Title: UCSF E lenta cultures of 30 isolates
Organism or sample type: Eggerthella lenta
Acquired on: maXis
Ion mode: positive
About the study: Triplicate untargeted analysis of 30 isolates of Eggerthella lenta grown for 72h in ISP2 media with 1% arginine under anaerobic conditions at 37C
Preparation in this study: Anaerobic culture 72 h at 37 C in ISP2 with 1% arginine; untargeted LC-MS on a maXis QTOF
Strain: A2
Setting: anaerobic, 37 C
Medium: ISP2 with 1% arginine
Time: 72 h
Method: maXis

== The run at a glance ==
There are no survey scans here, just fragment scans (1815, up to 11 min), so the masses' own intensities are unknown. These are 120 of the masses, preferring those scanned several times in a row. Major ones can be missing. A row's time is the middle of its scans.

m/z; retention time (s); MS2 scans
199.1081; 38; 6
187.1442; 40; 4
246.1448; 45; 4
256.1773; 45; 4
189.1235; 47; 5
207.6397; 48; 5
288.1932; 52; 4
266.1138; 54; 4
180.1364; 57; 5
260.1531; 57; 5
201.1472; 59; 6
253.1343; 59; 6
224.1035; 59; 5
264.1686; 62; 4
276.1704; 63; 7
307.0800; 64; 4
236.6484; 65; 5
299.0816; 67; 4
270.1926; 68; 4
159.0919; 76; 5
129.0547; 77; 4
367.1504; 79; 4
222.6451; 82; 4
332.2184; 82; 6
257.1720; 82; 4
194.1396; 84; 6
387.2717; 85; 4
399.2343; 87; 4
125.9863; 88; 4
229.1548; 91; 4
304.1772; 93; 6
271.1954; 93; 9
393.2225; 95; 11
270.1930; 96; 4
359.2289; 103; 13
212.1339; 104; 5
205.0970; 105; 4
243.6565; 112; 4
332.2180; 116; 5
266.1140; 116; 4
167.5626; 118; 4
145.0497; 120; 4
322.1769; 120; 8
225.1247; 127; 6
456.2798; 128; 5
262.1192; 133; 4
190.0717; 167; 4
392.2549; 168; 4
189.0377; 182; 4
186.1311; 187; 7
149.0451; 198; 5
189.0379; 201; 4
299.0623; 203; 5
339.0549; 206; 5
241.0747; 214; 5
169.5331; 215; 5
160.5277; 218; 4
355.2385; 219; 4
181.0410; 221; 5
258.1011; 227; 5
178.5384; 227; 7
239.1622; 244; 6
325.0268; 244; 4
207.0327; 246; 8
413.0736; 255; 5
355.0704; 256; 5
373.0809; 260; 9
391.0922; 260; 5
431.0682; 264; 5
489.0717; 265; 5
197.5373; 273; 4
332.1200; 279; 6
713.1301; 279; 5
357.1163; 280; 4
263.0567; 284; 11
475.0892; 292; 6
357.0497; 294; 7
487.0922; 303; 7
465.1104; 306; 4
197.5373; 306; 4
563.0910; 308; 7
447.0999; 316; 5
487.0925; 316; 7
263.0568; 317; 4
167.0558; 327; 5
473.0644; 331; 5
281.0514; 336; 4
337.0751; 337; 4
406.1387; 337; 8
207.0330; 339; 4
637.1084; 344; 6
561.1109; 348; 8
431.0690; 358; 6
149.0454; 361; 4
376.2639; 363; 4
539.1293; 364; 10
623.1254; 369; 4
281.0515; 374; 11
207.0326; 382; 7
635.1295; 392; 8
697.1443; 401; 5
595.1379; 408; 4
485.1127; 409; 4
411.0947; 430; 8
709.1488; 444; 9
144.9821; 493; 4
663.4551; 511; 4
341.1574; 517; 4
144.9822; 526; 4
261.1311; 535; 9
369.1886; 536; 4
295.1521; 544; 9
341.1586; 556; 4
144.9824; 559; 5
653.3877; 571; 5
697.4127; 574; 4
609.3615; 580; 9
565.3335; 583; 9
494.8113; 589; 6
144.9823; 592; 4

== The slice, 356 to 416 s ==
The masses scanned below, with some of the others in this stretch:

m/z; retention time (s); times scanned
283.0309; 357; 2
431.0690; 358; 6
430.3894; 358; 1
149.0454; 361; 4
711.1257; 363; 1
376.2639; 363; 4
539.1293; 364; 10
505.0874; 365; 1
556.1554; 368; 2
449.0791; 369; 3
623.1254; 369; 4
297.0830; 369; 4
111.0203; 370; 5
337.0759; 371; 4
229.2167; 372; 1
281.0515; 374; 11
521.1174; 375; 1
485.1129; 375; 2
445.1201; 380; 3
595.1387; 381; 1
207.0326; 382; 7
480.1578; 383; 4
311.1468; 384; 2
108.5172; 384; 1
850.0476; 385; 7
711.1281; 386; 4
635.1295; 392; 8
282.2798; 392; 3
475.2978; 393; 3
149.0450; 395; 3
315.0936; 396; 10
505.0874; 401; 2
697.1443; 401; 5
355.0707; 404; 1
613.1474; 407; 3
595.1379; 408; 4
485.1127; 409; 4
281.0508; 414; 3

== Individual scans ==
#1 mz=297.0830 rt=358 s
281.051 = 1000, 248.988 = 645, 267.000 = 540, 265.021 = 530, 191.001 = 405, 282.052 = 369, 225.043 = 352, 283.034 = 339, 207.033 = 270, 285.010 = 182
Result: Reads as siloxane background ion. This scan alone may not settle the call.

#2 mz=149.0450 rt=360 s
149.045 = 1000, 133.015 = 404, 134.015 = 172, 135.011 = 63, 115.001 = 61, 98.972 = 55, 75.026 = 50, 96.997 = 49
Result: C6H13S2+; most likely C6H12S2 as [M+H]+. No structure assigned. This scan alone may not settle the call.
Annotated peaks:
75.026: C3H7S+ (C3H6S lost)
133.015: C5H9S2+ (CH4 lost)
149.045: C6H13S2+ (precursor)
Ranked candidates for C6H12S2 [M+H]+:
0.26 Allyl propyl disulfide, C=CCSSCCC
0.05 1-Propenyl propyl disulfide, CC=CSSCCC
0.03 CC1=S(C)CCCS1
0.66 other

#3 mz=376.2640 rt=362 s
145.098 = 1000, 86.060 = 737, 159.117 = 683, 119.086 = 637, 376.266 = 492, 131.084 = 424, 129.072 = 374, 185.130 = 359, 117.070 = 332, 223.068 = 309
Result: Composition C26H34NO+; not identified further. This scan alone may not settle the call. Some main peaks are unassigned, so the spectrum may be mixed.

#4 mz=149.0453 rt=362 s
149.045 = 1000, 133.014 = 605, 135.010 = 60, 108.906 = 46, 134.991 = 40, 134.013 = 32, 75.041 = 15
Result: C6H13S2+; most likely C6H12S2 as [M+H]+. No structure assigned. This scan alone may not settle the call.
Annotated peaks:
133.014: C5H9S2+ (CH4 lost)
149.045: C6H13S2+ (precursor)
Ranked candidates for C6H12S2 [M+H]+:
0.24 Allyl propyl disulfide, C=CCSSCCC
0.04 1-Propenyl propyl disulfide, CC=CSSCCC
0.03 2,2-dimethyl-1,3-dithiane, CC1(C)SCCCS1
0.69 other

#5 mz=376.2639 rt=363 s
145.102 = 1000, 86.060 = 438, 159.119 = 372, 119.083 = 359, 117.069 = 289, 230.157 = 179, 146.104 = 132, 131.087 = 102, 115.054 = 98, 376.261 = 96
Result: C26H34NO+; most likely C26H33NO as [M+H]+. No structure assigned. This scan alone may not settle the call.
Annotated peaks:
86.060: C4H8NO+
115.054: C9H7+
117.069: C9H9+
131.087: C10H11+
145.102: C11H13+
376.261: C26H34NO+ (precursor)

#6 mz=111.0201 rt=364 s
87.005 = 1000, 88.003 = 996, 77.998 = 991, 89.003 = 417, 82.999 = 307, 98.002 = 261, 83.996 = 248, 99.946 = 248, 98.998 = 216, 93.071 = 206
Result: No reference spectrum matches. Formula: undetermined.

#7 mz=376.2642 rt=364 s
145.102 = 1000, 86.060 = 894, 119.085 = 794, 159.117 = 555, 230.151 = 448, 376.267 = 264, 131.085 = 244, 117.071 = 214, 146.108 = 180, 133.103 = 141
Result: C26H34NO+; most likely C26H33NO as [M+H]+. No structure assigned. This scan alone may not settle the call.
Annotated peaks:
86.060: C4H8NO+
119.085: C9H11+
145.102: C11H13+
159.117: C12H15+
376.267: C26H34NO+ (precursor)

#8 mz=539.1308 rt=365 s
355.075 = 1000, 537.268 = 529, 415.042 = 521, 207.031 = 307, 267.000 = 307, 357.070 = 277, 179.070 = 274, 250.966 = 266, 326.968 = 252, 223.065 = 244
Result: Reads as siloxane background ion. This scan alone may not settle the call.

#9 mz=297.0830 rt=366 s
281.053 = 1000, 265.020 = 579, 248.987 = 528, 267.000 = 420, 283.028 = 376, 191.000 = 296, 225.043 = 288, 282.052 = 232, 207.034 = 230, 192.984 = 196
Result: Reads as siloxane background ion.

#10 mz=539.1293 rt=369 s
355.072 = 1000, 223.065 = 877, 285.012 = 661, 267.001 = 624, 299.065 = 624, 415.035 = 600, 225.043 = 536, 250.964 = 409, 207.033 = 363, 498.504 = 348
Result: Reads as siloxane background ion.

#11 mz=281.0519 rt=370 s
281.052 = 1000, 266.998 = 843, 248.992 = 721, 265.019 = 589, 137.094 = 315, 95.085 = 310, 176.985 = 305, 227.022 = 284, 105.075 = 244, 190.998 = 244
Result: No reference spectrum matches. Formula: undetermined.

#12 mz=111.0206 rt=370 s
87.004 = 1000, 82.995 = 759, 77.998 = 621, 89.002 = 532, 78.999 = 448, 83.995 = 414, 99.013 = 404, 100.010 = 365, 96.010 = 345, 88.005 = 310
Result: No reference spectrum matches. Formula: undetermined.

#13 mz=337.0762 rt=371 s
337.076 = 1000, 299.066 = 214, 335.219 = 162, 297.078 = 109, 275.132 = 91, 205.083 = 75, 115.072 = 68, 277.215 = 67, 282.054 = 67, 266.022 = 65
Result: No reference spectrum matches. Formula: undetermined.

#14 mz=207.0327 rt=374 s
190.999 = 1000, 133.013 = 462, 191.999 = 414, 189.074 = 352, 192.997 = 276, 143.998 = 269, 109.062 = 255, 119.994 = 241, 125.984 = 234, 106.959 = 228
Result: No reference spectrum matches. Formula: undetermined.

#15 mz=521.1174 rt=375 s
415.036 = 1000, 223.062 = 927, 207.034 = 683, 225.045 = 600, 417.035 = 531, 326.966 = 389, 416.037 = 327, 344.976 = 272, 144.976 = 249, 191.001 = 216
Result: Reads as siloxane background ion. This scan alone may not settle the call.

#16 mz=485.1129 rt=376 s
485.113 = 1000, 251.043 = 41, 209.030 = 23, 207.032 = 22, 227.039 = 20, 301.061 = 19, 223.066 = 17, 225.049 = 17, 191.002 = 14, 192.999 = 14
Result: Reads as siloxane background ion.

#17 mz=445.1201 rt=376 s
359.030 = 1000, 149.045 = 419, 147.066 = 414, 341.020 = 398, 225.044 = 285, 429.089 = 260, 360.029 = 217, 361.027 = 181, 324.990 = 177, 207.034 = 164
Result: Reads as siloxane background ion.

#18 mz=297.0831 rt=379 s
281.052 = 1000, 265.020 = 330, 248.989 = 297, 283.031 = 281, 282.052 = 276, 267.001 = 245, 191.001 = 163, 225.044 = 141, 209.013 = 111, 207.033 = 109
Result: Reads as siloxane background ion.

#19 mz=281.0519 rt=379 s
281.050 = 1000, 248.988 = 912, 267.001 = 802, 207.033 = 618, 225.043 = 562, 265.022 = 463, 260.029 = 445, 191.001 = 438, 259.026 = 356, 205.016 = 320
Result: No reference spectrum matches. Formula: undetermined.

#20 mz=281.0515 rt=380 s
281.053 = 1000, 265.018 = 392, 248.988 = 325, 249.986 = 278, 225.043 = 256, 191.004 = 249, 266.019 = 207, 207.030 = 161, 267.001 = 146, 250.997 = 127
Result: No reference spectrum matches. Formula: undetermined.

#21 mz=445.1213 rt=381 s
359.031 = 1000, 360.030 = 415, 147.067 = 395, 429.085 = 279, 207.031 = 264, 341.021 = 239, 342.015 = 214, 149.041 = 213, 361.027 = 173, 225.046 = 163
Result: Reads as siloxane background ion.

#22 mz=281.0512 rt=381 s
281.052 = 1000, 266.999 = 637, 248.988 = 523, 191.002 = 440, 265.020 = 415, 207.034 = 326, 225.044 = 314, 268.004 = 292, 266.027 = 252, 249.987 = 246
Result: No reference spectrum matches. Formula: undetermined.

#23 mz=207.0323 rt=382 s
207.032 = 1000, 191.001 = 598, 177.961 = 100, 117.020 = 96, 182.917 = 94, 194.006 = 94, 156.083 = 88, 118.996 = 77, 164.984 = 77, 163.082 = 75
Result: Tentative composition C11H5FN2Na+. May be an in-source fragment.

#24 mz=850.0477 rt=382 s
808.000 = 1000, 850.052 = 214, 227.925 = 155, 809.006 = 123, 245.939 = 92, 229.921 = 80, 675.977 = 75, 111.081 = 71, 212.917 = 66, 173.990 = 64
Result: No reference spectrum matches. Formula: undetermined. Losses from the precursor: C3H6 to 808.000. Small ions: 111.081 C7H11O+.

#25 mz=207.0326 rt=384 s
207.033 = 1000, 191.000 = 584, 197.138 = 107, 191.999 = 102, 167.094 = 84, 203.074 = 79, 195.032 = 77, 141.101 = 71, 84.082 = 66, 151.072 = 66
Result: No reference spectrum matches. Formula: undetermined.

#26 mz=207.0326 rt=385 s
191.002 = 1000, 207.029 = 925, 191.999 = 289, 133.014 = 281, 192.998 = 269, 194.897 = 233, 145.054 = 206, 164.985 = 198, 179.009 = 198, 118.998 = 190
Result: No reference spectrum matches. Formula: undetermined. Losses from the precursor: C3H6 to 164.985.

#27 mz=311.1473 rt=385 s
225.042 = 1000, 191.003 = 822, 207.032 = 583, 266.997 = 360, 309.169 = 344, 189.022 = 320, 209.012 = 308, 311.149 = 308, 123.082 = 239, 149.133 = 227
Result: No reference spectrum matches. Formula: undetermined. Small ions: 149.133 C11H17+.

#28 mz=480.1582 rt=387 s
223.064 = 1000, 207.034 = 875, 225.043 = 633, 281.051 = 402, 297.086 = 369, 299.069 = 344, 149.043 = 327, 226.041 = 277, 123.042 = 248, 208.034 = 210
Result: Reads as siloxane background ion.

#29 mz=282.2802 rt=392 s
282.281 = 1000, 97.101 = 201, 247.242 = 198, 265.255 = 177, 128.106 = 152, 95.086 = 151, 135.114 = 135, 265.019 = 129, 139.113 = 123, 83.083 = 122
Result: Probably FA 18:1 amide, C18H35NO, as [M+H]+.

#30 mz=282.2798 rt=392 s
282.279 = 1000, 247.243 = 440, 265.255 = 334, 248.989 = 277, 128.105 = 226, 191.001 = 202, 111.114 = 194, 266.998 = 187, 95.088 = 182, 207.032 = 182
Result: Composition C18H36NO+; not identified further.

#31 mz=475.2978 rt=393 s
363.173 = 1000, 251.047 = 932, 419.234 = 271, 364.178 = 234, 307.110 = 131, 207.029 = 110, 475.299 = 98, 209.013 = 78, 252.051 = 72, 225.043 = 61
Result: C28H44O4P+; most likely C28H43O4P as [M+H]+. No structure assigned.
Annotated peaks:
251.047: C12H12O4P+
307.110: C16H20O4P+
363.173: C20H28O4P+
419.234: C24H36O4P+ (C4H8 lost)
475.299: C28H44O4P+ (precursor)

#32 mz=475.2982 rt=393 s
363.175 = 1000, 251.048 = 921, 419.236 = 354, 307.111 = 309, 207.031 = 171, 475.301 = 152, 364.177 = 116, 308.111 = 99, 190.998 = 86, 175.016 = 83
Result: C28H44O4P+; most likely C28H43O4P as [M+H]+. No structure assigned.
Annotated peaks:
175.016: C6H8O4P+
251.048: C12H12O4P+
307.111: C16H20O4P+
363.175: C20H28O4P+
419.236: C24H36O4P+ (C4H8 lost)
475.301: C28H44O4P+ (precursor)

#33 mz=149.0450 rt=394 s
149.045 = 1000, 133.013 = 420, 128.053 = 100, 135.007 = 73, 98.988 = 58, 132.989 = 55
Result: Tentative composition C6H13S2+. This scan alone may not settle the call.

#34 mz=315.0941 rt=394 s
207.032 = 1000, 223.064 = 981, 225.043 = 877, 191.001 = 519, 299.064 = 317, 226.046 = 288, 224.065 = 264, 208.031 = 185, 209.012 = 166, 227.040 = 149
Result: Reads as siloxane background ion.

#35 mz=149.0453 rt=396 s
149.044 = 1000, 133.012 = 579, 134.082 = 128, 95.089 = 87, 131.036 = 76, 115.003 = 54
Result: Tentative composition C6H13S2+. This scan alone may not settle the call.

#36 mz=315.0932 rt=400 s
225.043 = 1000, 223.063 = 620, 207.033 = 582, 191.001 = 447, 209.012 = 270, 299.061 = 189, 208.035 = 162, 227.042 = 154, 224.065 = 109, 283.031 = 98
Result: Reads as siloxane background ion.

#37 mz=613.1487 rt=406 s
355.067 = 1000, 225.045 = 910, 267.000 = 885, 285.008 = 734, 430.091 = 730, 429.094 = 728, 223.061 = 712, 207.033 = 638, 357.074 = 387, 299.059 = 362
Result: Reads as siloxane background ion.

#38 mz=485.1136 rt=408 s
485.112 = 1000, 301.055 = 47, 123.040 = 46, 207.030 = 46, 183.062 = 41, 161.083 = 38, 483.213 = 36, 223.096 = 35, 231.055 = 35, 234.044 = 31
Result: Tentative composition C23H21F3N2NaO3S+. Another ion of the same compound would help confirm this.
Annotated peaks:
161.083: C10H11NO+•
485.112: C23H21F3N2NaO3S+ (precursor)

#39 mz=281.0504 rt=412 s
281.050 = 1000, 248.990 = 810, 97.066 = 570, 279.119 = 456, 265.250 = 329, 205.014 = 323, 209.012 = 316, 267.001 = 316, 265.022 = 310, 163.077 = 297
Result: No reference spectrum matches. Formula: undetermined.

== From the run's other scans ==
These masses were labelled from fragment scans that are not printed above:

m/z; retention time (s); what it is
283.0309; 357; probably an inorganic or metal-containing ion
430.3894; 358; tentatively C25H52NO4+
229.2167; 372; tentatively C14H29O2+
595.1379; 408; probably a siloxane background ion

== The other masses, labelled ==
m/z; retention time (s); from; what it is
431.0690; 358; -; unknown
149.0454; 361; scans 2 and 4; probably C6H12S2 [M+H]+
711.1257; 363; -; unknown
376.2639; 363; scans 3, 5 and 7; probably C26H33NO [M+H]+
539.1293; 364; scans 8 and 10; probably a siloxane background ion
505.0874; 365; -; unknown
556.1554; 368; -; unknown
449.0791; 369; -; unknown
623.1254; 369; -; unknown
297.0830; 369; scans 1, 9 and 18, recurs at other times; probably a siloxane background ion (perhaps background, or a peak's tail)
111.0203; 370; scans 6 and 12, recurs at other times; unknown (perhaps background, or a peak's tail)
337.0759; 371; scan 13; unknown
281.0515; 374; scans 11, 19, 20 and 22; unknown
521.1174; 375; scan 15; probably a siloxane background ion
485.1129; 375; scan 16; probably a siloxane background ion
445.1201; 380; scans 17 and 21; probably a siloxane background ion
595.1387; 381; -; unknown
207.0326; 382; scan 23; tentatively C11H5FN2Na+
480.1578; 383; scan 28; probably a siloxane background ion
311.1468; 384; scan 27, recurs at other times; unknown (perhaps background, or a peak's tail)
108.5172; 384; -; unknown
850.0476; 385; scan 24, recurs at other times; unknown (perhaps background, or a peak's tail)
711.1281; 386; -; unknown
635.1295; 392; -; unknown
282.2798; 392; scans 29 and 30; likely FA 18:1 amide, C18H35NO [M+H]+, usually a lab contaminant
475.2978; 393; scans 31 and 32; probably C28H43O4P [M+H]+
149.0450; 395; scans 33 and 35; tentatively C6H13S2+
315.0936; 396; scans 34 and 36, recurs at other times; probably a siloxane background ion (perhaps background, or a peak's tail)
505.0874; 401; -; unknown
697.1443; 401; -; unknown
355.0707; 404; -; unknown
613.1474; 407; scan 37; probably a siloxane background ion
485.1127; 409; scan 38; tentatively C23H21F3N2NaO3S+
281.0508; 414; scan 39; unknown